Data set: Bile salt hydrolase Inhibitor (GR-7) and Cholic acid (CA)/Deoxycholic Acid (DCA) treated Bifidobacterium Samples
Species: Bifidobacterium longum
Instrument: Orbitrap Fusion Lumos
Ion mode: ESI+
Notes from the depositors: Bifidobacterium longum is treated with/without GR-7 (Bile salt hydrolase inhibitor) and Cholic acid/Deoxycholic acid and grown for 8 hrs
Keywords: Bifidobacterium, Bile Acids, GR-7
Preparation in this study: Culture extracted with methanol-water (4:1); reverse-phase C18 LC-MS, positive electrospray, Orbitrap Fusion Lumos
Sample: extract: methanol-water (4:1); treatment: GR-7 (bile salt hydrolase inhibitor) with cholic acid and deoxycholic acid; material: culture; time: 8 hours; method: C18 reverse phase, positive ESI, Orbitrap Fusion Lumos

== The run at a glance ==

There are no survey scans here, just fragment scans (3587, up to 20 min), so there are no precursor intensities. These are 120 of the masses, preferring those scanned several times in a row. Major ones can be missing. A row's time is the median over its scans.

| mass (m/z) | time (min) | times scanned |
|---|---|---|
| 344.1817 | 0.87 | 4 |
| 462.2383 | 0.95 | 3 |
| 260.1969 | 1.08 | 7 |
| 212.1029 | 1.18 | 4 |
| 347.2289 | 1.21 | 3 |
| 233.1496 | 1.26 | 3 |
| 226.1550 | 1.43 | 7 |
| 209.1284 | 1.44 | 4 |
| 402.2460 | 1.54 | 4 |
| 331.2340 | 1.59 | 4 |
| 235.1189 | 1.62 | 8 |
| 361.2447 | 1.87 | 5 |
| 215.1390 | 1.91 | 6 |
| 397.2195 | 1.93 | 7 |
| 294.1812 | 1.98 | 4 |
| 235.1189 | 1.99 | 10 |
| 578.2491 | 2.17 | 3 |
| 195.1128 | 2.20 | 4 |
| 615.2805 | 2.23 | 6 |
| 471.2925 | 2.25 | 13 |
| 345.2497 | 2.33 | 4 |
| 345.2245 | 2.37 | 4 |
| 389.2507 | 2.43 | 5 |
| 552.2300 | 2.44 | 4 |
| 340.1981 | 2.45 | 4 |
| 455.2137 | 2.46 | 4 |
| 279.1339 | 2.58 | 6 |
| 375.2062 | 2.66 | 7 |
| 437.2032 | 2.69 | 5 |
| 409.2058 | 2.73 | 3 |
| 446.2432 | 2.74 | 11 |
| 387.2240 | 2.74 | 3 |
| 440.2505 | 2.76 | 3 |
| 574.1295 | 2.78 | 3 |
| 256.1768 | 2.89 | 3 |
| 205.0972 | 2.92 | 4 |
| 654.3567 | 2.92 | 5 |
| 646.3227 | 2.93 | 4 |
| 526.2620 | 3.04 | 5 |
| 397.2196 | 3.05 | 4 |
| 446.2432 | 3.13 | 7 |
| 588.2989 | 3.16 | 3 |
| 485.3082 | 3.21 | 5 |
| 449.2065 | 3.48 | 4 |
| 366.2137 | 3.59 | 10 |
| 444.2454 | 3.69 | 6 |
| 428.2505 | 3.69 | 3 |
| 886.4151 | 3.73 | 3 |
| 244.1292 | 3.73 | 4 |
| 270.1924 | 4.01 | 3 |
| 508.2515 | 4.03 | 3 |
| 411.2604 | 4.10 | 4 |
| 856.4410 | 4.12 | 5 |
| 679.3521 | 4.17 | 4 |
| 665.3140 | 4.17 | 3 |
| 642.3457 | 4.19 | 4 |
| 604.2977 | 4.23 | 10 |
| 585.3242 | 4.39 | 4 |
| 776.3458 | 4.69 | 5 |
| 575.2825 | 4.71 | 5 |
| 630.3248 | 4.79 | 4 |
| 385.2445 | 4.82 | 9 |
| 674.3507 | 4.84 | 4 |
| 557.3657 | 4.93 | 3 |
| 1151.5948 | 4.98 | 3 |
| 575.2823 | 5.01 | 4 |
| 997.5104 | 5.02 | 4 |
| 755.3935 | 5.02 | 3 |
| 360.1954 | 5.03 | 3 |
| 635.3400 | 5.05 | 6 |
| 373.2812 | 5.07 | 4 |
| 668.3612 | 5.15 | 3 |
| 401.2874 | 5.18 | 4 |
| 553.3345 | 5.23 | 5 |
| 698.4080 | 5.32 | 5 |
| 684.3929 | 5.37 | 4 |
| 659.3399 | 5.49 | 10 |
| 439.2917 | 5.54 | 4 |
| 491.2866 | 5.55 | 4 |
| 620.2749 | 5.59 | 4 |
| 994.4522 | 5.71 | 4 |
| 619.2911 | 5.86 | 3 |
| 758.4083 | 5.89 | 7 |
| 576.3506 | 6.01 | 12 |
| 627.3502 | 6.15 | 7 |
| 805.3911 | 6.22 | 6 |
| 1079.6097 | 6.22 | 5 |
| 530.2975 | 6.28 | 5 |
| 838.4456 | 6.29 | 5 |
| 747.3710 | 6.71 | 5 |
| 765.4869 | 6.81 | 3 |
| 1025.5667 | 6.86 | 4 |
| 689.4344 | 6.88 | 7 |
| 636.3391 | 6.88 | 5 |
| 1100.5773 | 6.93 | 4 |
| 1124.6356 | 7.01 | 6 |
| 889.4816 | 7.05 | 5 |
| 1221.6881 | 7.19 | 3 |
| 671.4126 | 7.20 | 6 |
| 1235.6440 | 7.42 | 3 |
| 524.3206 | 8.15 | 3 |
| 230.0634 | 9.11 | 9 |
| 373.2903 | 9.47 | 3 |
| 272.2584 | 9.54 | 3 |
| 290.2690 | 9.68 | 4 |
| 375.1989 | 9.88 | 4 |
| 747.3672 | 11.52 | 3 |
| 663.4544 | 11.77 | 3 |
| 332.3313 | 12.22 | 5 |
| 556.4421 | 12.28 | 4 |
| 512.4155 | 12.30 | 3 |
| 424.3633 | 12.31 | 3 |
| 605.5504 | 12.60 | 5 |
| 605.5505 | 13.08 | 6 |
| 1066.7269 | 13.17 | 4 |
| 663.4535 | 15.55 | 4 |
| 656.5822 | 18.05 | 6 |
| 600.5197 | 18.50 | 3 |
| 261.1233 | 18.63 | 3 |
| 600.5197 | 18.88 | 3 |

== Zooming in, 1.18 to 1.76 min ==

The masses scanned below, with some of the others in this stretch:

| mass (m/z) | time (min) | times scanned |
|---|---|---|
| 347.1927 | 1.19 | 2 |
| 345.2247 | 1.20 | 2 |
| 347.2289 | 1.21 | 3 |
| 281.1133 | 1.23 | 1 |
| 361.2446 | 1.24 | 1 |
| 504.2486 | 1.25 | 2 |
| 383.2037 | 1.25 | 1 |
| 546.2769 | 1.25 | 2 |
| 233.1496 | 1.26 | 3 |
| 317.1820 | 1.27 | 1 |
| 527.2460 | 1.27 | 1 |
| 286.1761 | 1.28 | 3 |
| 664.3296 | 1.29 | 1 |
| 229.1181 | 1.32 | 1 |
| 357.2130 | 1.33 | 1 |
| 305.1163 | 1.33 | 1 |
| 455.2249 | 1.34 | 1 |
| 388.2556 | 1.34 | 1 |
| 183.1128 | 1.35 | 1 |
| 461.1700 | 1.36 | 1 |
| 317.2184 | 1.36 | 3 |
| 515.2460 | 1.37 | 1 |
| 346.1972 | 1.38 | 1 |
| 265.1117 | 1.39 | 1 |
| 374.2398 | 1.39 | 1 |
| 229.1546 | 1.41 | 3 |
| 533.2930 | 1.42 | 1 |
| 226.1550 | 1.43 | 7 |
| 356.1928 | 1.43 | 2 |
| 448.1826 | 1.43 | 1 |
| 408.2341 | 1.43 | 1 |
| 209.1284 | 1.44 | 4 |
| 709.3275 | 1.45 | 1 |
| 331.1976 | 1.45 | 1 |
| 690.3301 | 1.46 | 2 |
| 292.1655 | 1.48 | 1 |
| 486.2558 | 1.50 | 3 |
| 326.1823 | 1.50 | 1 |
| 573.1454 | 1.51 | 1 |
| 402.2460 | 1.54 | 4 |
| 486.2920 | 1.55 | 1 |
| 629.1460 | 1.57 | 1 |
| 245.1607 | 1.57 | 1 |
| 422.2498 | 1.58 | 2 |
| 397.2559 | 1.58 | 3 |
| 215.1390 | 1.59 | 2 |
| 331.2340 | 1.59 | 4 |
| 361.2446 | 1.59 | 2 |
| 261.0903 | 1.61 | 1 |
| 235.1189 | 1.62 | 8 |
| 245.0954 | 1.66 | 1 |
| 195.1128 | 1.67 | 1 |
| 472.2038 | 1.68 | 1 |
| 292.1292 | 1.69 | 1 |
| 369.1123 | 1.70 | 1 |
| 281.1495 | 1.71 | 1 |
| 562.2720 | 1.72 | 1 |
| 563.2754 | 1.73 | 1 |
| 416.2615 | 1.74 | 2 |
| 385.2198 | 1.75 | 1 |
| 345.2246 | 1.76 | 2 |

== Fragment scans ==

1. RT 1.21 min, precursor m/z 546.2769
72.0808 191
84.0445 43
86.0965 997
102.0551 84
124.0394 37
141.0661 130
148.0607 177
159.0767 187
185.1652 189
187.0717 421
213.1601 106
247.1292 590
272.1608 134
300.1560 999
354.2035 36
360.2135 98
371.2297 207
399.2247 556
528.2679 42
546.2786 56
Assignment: C23H40N5O10+; most likely C23H39N5O10 as [M+H]+. No structure assigned.
Annotated peaks: m/z 72.0808 C4H10N+; m/z 84.0445 C4H6NO+; m/z 86.0965 C5H12N+; m/z 102.0551 C4H8NO2+; m/z 141.0661 C6H9N2O2+; m/z 159.0767 C6H11N2O3+; m/z 185.1652 C10H21N2O+; m/z 187.0717 C7H11N2O4+; m/z 213.1601 C11H21N2O2+; m/z 247.1292 C10H19N2O5+; m/z 272.1608 C12H22N3O4+; m/z 300.1560 C13H22N3O5+; m/z 360.2135 C16H30N3O6+; m/z 546.2786 C23H40N5O10+ (precursor)
Ranked candidates for C23H39N5O10 [M+H]+: CCC(C)C(NC(=O)C(CCC(=O)O)NC(=O)CN)C(=O)NC(C(=O)NC(CCC(=O)O)C(=O)O)C(C)C (in silico), p=13%; none of these, p=87%

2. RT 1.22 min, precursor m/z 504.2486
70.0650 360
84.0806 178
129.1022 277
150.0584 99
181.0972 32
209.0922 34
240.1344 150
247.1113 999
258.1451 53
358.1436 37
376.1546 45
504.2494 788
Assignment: C21H38N5O7S+; most likely C21H37N5O7S as [M+H]+. No structure assigned.
Annotated peaks: m/z 70.0650 C4H8N+; m/z 84.0806 C5H10N+; m/z 129.1022 C6H13N2O+; m/z 150.0584 C5H12NO2S+; m/z 240.1344 C11H18N3O3+; m/z 258.1451 C11H20N3O4+; m/z 504.2494 C21H38N5O7S+ (precursor)
Ranked candidates for C21H37N5O7S [M+H]+: CSCCC(NC(=O)C1CCCN1C(=O)C(CCC(=O)O)NC(=O)C(N)CCCCN)C(=O)O (in silico), p=22%; none of these, p=78%

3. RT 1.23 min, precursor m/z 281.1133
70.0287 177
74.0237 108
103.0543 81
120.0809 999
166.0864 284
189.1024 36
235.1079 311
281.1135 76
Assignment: [M+H]+ of C13H16N2O5. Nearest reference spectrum Asp-Phe, NC(CC(=O)O)C(=O)NC(Cc1ccccc1)C(=O)O; the fit is partial, so an isomer is as likely.
Annotated peaks: m/z 70.0287 C3H4NO+; m/z 103.0543 C8H7+; m/z 120.0809 C8H10N+; m/z 166.0864 C9H12NO2+; m/z 235.1079 C12H15N2O3+ (CH2O2 lost); m/z 281.1135 C13H17N2O5+ (precursor)

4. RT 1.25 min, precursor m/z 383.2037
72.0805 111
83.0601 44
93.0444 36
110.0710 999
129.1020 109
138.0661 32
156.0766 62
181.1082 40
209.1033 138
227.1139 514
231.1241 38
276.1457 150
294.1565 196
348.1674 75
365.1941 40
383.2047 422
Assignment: C16H27N6O5+; most likely C16H26N6O5 as [M+H]+. No structure assigned.
Annotated peaks: m/z 72.0805 C4H10N+; m/z 83.0601 C4H7N2+; m/z 110.0710 C5H8N3+; m/z 129.1020 C6H13N2O+; m/z 156.0766 C6H10N3O2+; m/z 181.1082 C8H13N4O+; m/z 209.1033 C9H13N4O2+; m/z 227.1139 C9H15N4O3+; m/z 276.1457 C13H18N5O2+; m/z 294.1565 C13H20N5O3+ (C3H7NO2 lost); m/z 348.1674 C16H22N5O4+ (H2O + NH3 lost); m/z 383.2047 C16H27N6O5+ (precursor)
Ranked candidates for C16H26N6O5 [M+H]+: CC(NC(=O)C(Cc1cnc[nH]1)NC(=O)C(NC(=O)CN)C(C)C)C(=O)O (in silico), p=15%; none of these, p=85%

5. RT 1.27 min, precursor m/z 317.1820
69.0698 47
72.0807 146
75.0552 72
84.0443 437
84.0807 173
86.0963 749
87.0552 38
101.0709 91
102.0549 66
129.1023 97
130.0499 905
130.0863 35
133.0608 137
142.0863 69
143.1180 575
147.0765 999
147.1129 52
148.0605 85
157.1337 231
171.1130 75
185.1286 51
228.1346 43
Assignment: C13H25N4O5+; most likely C13H24N4O5 as [M+H]+. No structure assigned.
Annotated peaks: m/z 69.0698 C5H9+; m/z 72.0807 C4H10N+; m/z 75.0552 C2H7N2O+; m/z 84.0443 C4H6NO+; m/z 84.0807 C5H10N+; m/z 86.0963 C5H12N+; m/z 101.0709 C4H9N2O+; m/z 102.0549 C4H8NO2+; m/z 129.1023 C6H13N2O+; m/z 130.0499 C5H8NO3+; m/z 133.0608 C4H9N2O3+; m/z 142.0863 C7H12NO2+; m/z 143.1180 C7H15N2O+; m/z 147.0765 C5H11N2O3+; m/z 147.1129 C6H15N2O2+; m/z 148.0605 C5H10NO4+; m/z 157.1337 C8H17N2O+; m/z 171.1130 C8H15N2O2+; m/z 185.1286 C9H17N2O2+; m/z 228.1346 C10H18N3O3+ (C3H7NO2 lost)
Ranked candidates for C13H24N4O5 [M+H]+: Gly-Leu-Gln, CC(C)CC(NC(=O)CN)C(=O)NC(CCC(N)=O)C(=O)O, p=17%; Gly-Ile-Gln, CCC(C)C(NC(=O)CN)C(=O)NC(CCC(N)=O)C(=O)O, p=12%; none of these, p=71%

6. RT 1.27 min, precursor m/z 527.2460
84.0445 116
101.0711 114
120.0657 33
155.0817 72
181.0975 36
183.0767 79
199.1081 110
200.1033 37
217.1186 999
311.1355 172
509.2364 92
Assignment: C22H35N6O9+; most likely C22H34N6O9 as [M+H]+. No structure assigned.
Annotated peaks: m/z 84.0445 C4H6NO+; m/z 101.0711 C4H9N2O+; m/z 155.0817 C7H11N2O2+; m/z 183.0767 C8H11N2O3+; m/z 199.1081 C9H15N2O3+; m/z 311.1355 C13H19N4O5+; m/z 509.2364 C22H33N6O8+ (H2O lost)
Ranked candidates for C22H34N6O9 [M+H]+: CC(NC(=O)C1CCC(=O)N1)C(=O)NC(CCC(N)=O)C(=O)N1CCCC1C(=O)NC(C(=O)O)C(C)O (in silico), p=18%; none of these, p=82%

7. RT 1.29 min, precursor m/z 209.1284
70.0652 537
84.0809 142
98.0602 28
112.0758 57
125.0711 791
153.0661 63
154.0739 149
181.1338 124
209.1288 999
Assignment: Ion formula C11H17N2O2+; adduct and structure open.
Annotated peaks: m/z 70.0652 C4H8N+; m/z 84.0809 C5H10N+; m/z 112.0758 C6H10NO+ (C5H7NO lost); m/z 125.0711 C6H9N2O+ (C5H8O lost); m/z 153.0661 C7H9N2O2+ (C4H8 lost); m/z 154.0739 C7H10N2O2+•; m/z 181.1338 C10H17N2O+ (CO lost); m/z 209.1288 C11H17N2O2+ (precursor)

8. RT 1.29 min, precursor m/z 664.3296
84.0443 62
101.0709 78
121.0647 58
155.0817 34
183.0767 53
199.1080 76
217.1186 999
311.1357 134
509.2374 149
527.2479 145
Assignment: Small ions: 121.0647 C8H9O+, 101.0709 C4H9N2O+, 84.0443 C4H6NO+. Candidate ion formulas, none certain: C29H50N3O14+ 0.12. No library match.

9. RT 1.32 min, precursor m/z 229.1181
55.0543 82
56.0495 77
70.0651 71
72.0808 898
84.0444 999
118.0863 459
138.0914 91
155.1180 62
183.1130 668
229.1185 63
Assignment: Ion formula C10H17N2O4+; adduct and structure open.
Annotated peaks: m/z 55.0543 C4H7+; m/z 56.0495 C3H6N+; m/z 70.0651 C4H8N+; m/z 72.0808 C4H10N+; m/z 84.0444 C4H6NO+; m/z 118.0863 C5H12NO2+; m/z 138.0914 C8H12NO+ (C2H5NO3 lost); m/z 155.1180 C8H15N2O+ (C2H2O3 lost); m/z 183.1130 C9H15N2O2+ (CH2O2 lost); m/z 229.1185 C10H17N2O4+ (precursor)

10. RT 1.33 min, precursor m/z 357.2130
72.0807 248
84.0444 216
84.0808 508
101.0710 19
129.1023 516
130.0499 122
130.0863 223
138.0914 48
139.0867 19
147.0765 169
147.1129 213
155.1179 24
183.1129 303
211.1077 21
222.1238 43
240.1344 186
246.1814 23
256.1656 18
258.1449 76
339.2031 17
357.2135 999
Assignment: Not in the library, but it fragments like PyroGlu-Pro-Lys (NCCCCC(NC(=O)C1CCCN1C(=O)C1CCC(=O)N1)C(=O)O) offset by +2.0157 = +H2. 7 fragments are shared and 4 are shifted. Ion C16H29N4O5+, neutral C16H28N4O5. Treat the relationship as a lead only.
Annotated peaks: m/z 72.0807 C4H10N+; m/z 84.0444 C4H6NO+; m/z 84.0808 C5H10N+; m/z 129.1023 C6H13N2O+; m/z 130.0863 C6H12NO2+; m/z 147.1129 C6H15N2O2+; m/z 183.1129 C9H15N2O2+; m/z 211.1077 C10H15N2O3+; m/z 246.1814 C11H24N3O3+; m/z 339.2031 C16H27N4O4+ (H2O lost); m/z 357.2135 C16H29N4O5+ (precursor)

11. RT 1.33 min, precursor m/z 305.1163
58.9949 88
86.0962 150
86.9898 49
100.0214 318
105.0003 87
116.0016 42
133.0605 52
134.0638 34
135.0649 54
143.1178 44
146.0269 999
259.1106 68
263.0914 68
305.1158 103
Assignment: C12H21N2O5S+; most likely C12H20N2O5S as [M+H]+. No structure assigned.
Annotated peaks: m/z 58.9949 C2H3S+; m/z 86.0962 C5H12N+; m/z 86.9898 C3H3OS+; m/z 100.0214 C4H6NS+; m/z 105.0003 C3H5O2S+; m/z 133.0605 C4H9N2O3+; m/z 135.0649 C5H11O4+; m/z 143.1178 C7H15N2O+; m/z 146.0269 C5H8NO2S+; m/z 259.1106 C11H19N2O3S+ (CH2O2 lost); m/z 305.1158 C12H21N2O5S+ (precursor)

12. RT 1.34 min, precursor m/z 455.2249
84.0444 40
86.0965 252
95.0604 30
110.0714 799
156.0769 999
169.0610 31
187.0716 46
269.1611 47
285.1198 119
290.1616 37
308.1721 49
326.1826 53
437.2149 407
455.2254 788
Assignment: C19H31N6O7+; most likely C19H30N6O7 as [M+H]+. No structure assigned.
Annotated peaks: m/z 84.0444 C4H6NO+; m/z 86.0965 C5H12N+; m/z 110.0714 C5H8N3+; m/z 156.0769 C6H10N3O2+; m/z 269.1611 C12H21N4O3+; m/z 285.1198 C11H17N4O5+; m/z 308.1721 C14H22N5O3+; m/z 326.1826 C14H24N5O4+; m/z 437.2149 C19H29N6O6+ (H2O lost); m/z 455.2254 C19H31N6O7+ (precursor)
Ranked candidates for C19H30N6O7 [M+H]+: CCC(C)C(NC(=O)CNC(=O)C(N)CCC(=O)O)C(=O)NC(Cc1cnc[nH]1)C(=O)O (in silico), p=12%; CC(C)CC(NC(=O)CNC(=O)C(N)CCC(=O)O)C(=O)NC(Cc1cnc[nH]1)C(=O)O (in silico), p=4%; none of these, p=84%

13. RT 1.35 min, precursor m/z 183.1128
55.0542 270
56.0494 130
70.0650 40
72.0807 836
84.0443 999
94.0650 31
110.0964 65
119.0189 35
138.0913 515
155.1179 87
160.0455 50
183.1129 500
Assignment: Ion formula C9H15N2O2+; adduct and structure open.
Annotated peaks: m/z 55.0542 C4H7+; m/z 56.0494 C3H6N+; m/z 72.0807 C4H10N+; m/z 84.0443 C4H6NO+ (C5H9NO lost); m/z 110.0964 C7H12N+ (C2H3NO2 lost); m/z 138.0913 C8H12NO+ (CH3NO lost); m/z 155.1179 C8H15N2O+ (CO lost); m/z 183.1129 C9H15N2O2+ (precursor)

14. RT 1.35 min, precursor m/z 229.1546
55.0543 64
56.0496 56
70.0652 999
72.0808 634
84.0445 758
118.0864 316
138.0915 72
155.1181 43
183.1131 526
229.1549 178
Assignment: C11H21N2O3+; most likely C11H20N2O3 as [M+H]+. No structure assigned.
Annotated peaks: m/z 55.0543 C4H7+; m/z 56.0496 C3H6N+; m/z 70.0652 C4H8N+; m/z 72.0808 C4H10N+; m/z 84.0445 C4H6NO+; m/z 118.0864 C5H12NO2+; m/z 138.0915 C8H12NO+ (C3H9NO2 lost); m/z 155.1181 C8H15N2O+ (C3H6O2 lost); m/z 183.1131 C9H15N2O2+ (C2H6O lost); m/z 229.1549 C11H21N2O3+ (precursor)

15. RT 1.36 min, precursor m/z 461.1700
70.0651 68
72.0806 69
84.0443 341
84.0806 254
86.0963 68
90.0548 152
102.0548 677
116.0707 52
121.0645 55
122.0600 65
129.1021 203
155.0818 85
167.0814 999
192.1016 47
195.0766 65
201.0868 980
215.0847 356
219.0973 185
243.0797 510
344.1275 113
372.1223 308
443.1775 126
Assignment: C18H29N4O8S+; most likely C18H28N4O8S as [M+H]+. No structure assigned.
Annotated peaks: m/z 70.0651 C4H8N+; m/z 72.0806 C4H10N+; m/z 84.0443 C4H6NO+; m/z 84.0806 C5H10N+; m/z 86.0963 C5H12N+; m/z 90.0548 C3H8NO2+; m/z 102.0548 C4H8NO2+; m/z 116.0707 C5H10NO2+; m/z 121.0645 C8H9O+; m/z 122.0600 C7H8NO+; m/z 129.1021 C6H13N2O+; m/z 155.0818 C7H11N2O2+; m/z 167.0814 C8H11N2O2+; m/z 192.1016 C11H14NO2+; m/z 195.0766 C9H11N2O3+; m/z 201.0868 C8H13N2O4+; m/z 219.0973 C8H15N2O5+; m/z 344.1275 C14H22N3O5S+; m/z 372.1223 C15H22N3O6S+ (C3H7NO2 lost)
Ranked candidates: CSCCC(NC(=O)C1CCC(=O)N1)C(=O)NC(CCC(=O)O)C(=O)NC(C)C(=O)O as [M+H]+ (in silico), p=17%; CSCCC(NC(=O)C(N)CCC(=O)O)C(=O)NC(CCC(=O)O)C(=O)NC(C)C(=O)O as [M+H-H2O]+ (in silico), p=3%; none of these, p=80%

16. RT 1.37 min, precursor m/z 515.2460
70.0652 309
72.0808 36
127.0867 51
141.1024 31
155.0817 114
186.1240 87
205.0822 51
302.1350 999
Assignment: C21H35N6O9+; most likely C21H34N6O9 as [M+H]+. No structure assigned. Class: Carboxylic acids and derivatives.
Annotated peaks: m/z 70.0652 C4H8N+; m/z 127.0867 C6H11N2O+; m/z 155.0817 C7H11N2O2+; m/z 186.1240 C8H16N3O2+; m/z 302.1350 C12H20N3O6+
Ranked candidates for C21H34N6O9 [M+H]+: CC(C)C(NC(=O)C(N)CC(N)=O)C(=O)N1CCCC1C(=O)NCC(=O)NC(CCC(=O)O)C(=O)O (in silico), p=21%; none of these, p=79%

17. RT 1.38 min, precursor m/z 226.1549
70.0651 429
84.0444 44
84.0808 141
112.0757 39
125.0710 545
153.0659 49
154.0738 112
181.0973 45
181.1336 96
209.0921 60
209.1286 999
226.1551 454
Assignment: C11H20N3O2+; most likely C11H19N3O2 as [M+H]+. No structure assigned.
Annotated peaks: m/z 70.0651 C4H8N+; m/z 84.0444 C4H6NO+; m/z 84.0808 C5H10N+; m/z 125.0710 C6H9N2O+; m/z 153.0659 C7H9N2O2+ (C4H11N lost); m/z 154.0738 C7H10N2O2+•; m/z 181.0973 C9H13N2O2+ (C2H7N lost); m/z 181.1336 C10H17N2O+ (CH3NO lost); m/z 209.1286 C11H17N2O2+ (NH3 lost); m/z 226.1551 C11H20N3O2+ (precursor)

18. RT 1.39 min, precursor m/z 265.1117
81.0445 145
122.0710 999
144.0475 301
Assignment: Thiamine, C12H17N4OS, [M]+, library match (level 2). SMILES Cc1ncc(C[n+]2csc(CCO)c2C)c(=N)[nH]1.
Annotated peaks: m/z 81.0445 C4H5N2+; m/z 122.0710 C6H8N3+; m/z 144.0475 C6H10NOS+

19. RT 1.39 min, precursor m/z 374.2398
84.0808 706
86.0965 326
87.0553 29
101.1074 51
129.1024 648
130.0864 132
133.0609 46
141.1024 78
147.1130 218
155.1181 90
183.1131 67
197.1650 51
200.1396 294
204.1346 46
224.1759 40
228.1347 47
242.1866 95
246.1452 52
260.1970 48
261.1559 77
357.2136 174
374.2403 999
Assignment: Tentatively asparagylleucyllysine, CC(C)CC(NC(=O)C(N)CC(N)=O)C(=O)NC(CCCCN)C(=O)O or a related isomer (C16H31N5O5, [M+H]+).
Annotated peaks: m/z 84.0808 C5H10N+; m/z 86.0965 C5H12N+; m/z 87.0553 C3H7N2O+; m/z 101.1074 C5H13N2+; m/z 129.1024 C6H13N2O+; m/z 130.0864 C6H12NO2+; m/z 133.0609 C4H9N2O3+; m/z 141.1024 C7H13N2O+; m/z 147.1130 C6H15N2O2+; m/z 155.1181 C8H15N2O+; m/z 183.1131 C9H15N2O2+; m/z 197.1650 C11H21N2O+; m/z 200.1396 C9H18N3O2+; m/z 204.1346 C8H18N3O3+; m/z 224.1759 C12H22N3O+; m/z 228.1347 C10H18N3O3+; m/z 242.1866 C12H24N3O2+; m/z 246.1452 C10H20N3O4+; m/z 260.1970 C12H26N3O3+; m/z 261.1559 C10H21N4O4+; m/z 357.2136 C16H29N4O5+ (NH3 lost); m/z 374.2403 C16H32N5O5+ (precursor)
Ranked candidates for C16H31N5O5 [M+H]+: asparagylleucyllysine, CC(C)CC(NC(=O)C(N)CC(N)=O)C(=O)NC(CCCCN)C(=O)O, p=20%; asparagylisoleucyllysine, CCC(C)C(NC(=O)C(N)CC(N)=O)C(=O)NC(CCCCN)C(=O)O, p=7%; none of these, p=73%

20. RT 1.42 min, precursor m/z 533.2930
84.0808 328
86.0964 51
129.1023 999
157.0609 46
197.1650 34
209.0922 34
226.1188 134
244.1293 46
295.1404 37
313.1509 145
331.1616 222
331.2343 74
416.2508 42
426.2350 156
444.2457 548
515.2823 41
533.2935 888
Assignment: C22H41N6O9+; most likely C22H40N6O9 as [M+H]+. No structure assigned. Class: Carboxylic acids and derivatives.
Annotated peaks: m/z 84.0808 C5H10N+; m/z 86.0964 C5H12N+; m/z 129.1023 C6H13N2O+; m/z 157.0609 C6H9N2O3+; m/z 226.1188 C10H16N3O3+; m/z 244.1293 C10H18N3O4+; m/z 313.1509 C13H21N4O5+; m/z 331.1616 C13H23N4O6+; m/z 331.2343 C15H31N4O4+; m/z 416.2508 C18H34N5O6+; m/z 426.2350 C19H32N5O6+; m/z 444.2457 C19H34N5O7+ (C3H7NO2 lost); m/z 515.2823 C22H39N6O8+ (H2O lost); m/z 533.2935 C22H41N6O9+ (precursor)

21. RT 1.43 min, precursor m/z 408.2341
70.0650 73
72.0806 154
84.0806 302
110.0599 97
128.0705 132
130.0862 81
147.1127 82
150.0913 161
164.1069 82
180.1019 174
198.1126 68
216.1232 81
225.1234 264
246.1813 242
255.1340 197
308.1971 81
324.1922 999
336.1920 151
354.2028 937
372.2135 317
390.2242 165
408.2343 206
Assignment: C17H34N3O8+; most likely C17H33N3O8 as [M+H]+. No structure assigned.
Annotated peaks: m/z 70.0650 C4H8N+; m/z 72.0806 C4H10N+; m/z 84.0806 C5H10N+; m/z 110.0599 C6H8NO+; m/z 128.0705 C6H10NO2+; m/z 130.0862 C6H12NO2+; m/z 147.1127 C6H15N2O2+; m/z 150.0913 C9H12NO+; m/z 164.1069 C10H14NO+; m/z 180.1019 C10H14NO2+; m/z 198.1126 C10H16NO3+; m/z 216.1232 C10H18NO4+; m/z 246.1813 C11H24N3O3+; m/z 308.1971 C16H26N3O3+; m/z 324.1922 C16H26N3O4+; m/z 336.1920 C17H26N3O4+; m/z 354.2028 C17H28N3O5+ (3 H2O lost); m/z 372.2135 C17H30N3O6+ (2 H2O lost); m/z 390.2242 C17H32N3O7+ (H2O lost); m/z 408.2343 C17H34N3O8+ (precursor)

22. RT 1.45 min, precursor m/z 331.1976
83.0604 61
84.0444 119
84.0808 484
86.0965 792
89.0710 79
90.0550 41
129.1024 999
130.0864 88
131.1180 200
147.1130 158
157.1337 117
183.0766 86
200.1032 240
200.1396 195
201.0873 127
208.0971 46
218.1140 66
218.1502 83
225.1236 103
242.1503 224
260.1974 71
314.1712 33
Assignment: C14H27N4O5+; most likely C14H26N4O5 as [M+H]+. No structure assigned.
Annotated peaks: m/z 83.0604 C4H7N2+; m/z 84.0444 C4H6NO+; m/z 84.0808 C5H10N+; m/z 86.0965 C5H12N+; m/z 89.0710 C3H9N2O+; m/z 90.0550 C3H8NO2+; m/z 129.1024 C6H13N2O+; m/z 130.0864 C6H12NO2+; m/z 131.1180 C6H15N2O+; m/z 147.1130 C6H15N2O2+; m/z 157.1337 C8H17N2O+; m/z 183.0766 C8H11N2O3+; m/z 200.1032 C8H14N3O3+; m/z 200.1396 C9H18N3O2+; m/z 201.0873 C8H13N2O4+; m/z 208.0971 C11H14NO3+; m/z 218.1140 C8H16N3O4+; m/z 218.1502 C9H20N3O3+; m/z 225.1236 C11H17N2O3+; m/z 242.1503 C11H20N3O3+ (C3H7NO2 lost); m/z 260.1974 C12H26N3O3+ (C2HNO2 lost)

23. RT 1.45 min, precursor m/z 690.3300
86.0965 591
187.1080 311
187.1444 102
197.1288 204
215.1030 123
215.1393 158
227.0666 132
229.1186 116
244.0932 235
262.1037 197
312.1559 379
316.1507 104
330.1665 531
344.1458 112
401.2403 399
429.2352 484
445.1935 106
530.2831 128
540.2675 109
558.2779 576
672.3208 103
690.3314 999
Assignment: C28H48N7O13+; most likely C28H47N7O13 as [M+H]+. No structure assigned.
Annotated peaks: m/z 86.0965 C5H12N+; m/z 187.1080 C8H15N2O3+; m/z 187.1444 C9H19N2O2+; m/z 197.1288 C10H17N2O2+; m/z 215.1393 C10H19N2O3+; m/z 445.1935 C18H29N4O9+; m/z 672.3208 C28H46N7O12+ (H2O lost); m/z 690.3314 C28H48N7O13+ (precursor)

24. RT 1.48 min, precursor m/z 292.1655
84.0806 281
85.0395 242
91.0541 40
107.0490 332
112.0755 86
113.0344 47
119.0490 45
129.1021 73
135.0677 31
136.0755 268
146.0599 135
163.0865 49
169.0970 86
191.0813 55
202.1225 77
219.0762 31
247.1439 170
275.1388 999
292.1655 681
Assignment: Ion formula C15H22N3O3+; adduct and structure open.
Annotated peaks: m/z 84.0806 C5H10N+; m/z 85.0395 C3H5N2O+; m/z 91.0541 C7H7+; m/z 107.0490 C7H7O+; m/z 112.0755 C6H10NO+; m/z 113.0344 C4H5N2O2+; m/z 119.0490 C8H7O+; m/z 129.1021 C6H13N2O+; m/z 136.0755 C8H10NO+; m/z 146.0599 C9H8NO+; m/z 163.0865 C9H11N2O+; m/z 169.0970 C8H13N2O2+; m/z 191.0813 C10H11N2O2+; m/z 202.1225 C13H16NO+ (C2H6N2O2 lost); m/z 247.1439 C14H19N2O2+ (CH3NO lost); m/z 275.1388 C15H19N2O3+ (NH3 lost); m/z 292.1655 C15H22N3O3+ (precursor)

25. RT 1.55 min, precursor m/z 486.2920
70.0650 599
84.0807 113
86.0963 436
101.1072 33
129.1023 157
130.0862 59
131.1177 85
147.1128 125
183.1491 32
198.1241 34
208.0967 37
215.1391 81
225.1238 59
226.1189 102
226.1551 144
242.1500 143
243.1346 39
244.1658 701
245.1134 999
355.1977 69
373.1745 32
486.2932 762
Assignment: Small ions: 147.1128 C6H15N2O2+, 131.1177 C6H15N2O+, 130.0862 C6H12NO2+, 129.1023 C6H13N2O+, 86.0963 C5H12N+, 84.0807 C5H10N+, 70.0650 C4H8N+. Often a marker: 86.0963 (leucine or isoleucine immonium), 70.0650 (proline immonium); isomers are possible. Candidate ion formulas, none certain: C22H40N5O7+ 0.18. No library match.

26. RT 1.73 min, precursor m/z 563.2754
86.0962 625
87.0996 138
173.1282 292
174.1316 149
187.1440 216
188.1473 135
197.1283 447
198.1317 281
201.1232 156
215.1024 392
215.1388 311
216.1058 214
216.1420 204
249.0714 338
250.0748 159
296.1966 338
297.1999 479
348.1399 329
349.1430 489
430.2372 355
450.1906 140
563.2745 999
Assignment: C23H40N5O11+; most likely C23H39N5O11 as [M+H]+. No structure assigned. The selected precursor is its M+1 isotope peak.

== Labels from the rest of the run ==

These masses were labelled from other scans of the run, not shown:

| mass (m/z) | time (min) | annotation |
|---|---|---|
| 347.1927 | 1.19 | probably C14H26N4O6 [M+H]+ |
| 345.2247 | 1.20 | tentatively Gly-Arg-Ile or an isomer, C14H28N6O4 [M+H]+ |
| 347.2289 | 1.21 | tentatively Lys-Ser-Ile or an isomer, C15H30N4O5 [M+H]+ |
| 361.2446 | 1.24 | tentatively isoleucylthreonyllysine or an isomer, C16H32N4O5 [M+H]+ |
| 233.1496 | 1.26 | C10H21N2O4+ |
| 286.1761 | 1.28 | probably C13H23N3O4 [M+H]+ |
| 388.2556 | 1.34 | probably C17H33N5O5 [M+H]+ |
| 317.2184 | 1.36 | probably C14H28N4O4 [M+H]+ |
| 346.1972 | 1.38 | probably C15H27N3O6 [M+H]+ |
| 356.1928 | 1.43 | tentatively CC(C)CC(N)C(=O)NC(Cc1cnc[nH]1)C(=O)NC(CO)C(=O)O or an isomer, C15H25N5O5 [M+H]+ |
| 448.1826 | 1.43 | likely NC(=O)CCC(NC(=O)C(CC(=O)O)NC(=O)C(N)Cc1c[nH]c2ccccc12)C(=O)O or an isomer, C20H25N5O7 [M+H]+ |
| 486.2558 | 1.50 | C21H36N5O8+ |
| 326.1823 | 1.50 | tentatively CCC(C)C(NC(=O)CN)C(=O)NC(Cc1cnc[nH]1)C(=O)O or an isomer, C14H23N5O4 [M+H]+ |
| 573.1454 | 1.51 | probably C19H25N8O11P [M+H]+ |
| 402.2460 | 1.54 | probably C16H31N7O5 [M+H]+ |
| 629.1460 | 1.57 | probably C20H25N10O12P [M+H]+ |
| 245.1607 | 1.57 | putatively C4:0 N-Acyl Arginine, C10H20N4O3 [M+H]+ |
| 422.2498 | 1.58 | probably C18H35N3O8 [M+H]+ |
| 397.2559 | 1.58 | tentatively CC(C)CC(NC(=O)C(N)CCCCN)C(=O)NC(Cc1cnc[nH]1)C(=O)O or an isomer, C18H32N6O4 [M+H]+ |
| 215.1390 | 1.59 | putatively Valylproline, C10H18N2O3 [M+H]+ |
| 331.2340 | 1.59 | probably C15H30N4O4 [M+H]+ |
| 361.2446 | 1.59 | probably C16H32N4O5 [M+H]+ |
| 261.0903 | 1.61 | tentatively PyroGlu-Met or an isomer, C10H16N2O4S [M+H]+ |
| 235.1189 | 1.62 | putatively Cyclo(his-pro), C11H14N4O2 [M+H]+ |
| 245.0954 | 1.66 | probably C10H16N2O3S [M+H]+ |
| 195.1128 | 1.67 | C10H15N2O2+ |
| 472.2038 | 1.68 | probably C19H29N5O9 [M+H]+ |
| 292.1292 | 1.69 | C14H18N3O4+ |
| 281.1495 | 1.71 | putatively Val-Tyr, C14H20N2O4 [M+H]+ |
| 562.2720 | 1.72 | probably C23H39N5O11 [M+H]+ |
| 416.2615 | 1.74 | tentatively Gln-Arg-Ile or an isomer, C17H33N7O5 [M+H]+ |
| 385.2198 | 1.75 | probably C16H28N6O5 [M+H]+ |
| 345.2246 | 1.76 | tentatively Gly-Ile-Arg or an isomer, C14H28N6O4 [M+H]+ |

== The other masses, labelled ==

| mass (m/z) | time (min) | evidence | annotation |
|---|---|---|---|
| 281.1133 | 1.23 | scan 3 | tentatively Asp-Phe or an isomer, C13H16N2O5 [M+H]+ |
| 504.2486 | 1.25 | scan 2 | probably C21H37N5O7S [M+H]+ |
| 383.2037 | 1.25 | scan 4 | probably C16H26N6O5 [M+H]+ |
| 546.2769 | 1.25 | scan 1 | probably C23H39N5O10 [M+H]+ |
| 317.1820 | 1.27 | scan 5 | probably C13H24N4O5 [M+H]+ |
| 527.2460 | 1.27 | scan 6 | probably C22H34N6O9 [M+H]+ |
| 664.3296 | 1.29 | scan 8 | unknown |
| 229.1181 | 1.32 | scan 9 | C10H17N2O4+ |
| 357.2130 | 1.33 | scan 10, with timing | probably [M+H-NH3]+ of the molecule that gives 374.2398 (tentatively asparagylleucyllysine or an isomer) |
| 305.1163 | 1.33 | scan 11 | probably C12H20N2O5S [M+H]+ |
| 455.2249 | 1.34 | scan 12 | probably C19H30N6O7 [M+H]+ |
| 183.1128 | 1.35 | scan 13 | C9H15N2O2+ |
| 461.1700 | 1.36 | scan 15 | probably C18H28N4O8S [M+H]+ |
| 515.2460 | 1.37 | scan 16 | probably C21H34N6O9 [M+H]+ |
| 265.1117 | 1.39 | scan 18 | putatively Thiamine, C12H17N4OS [M]+ |
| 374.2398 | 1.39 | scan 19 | tentatively asparagylleucyllysine or an isomer, C16H31N5O5 [M+H]+ |
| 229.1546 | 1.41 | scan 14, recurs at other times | probably C11H20N2O3 [M+H]+ (perhaps background, or a peak's tail) |
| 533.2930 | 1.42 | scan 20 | probably C22H40N6O9 [M+H]+ |
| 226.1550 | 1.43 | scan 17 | probably C11H19N3O2 [M+H]+ |
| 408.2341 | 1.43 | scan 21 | probably C17H33N3O8 [M+H]+ |
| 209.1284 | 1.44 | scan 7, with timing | probably [M+H-NH3]+ of the molecule that gives 226.1550 (C11H19N3O2) |
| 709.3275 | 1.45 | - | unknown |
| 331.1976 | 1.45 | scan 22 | probably C14H26N4O5 [M+H]+ |
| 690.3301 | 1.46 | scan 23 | probably C28H47N7O13 [M+H]+ |
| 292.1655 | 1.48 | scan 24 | C15H22N3O3+ |
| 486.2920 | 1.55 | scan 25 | unknown |
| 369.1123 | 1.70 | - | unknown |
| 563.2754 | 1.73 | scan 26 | perhaps an isotope peak of C23H40N5O11+ |

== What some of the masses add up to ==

- At 1.39 min, 2 masses probably come from one molecule, tentatively asparagylleucyllysine or an isomer (C16H31N5O5): 374.2398 [M+H]+ and 357.2130 [M+H-NH3]+.
- At 1.43 min, 2 masses probably come from one molecule, C11H19N3O2: 226.1550 [M+H]+ and 209.1284 [M+H-NH3]+.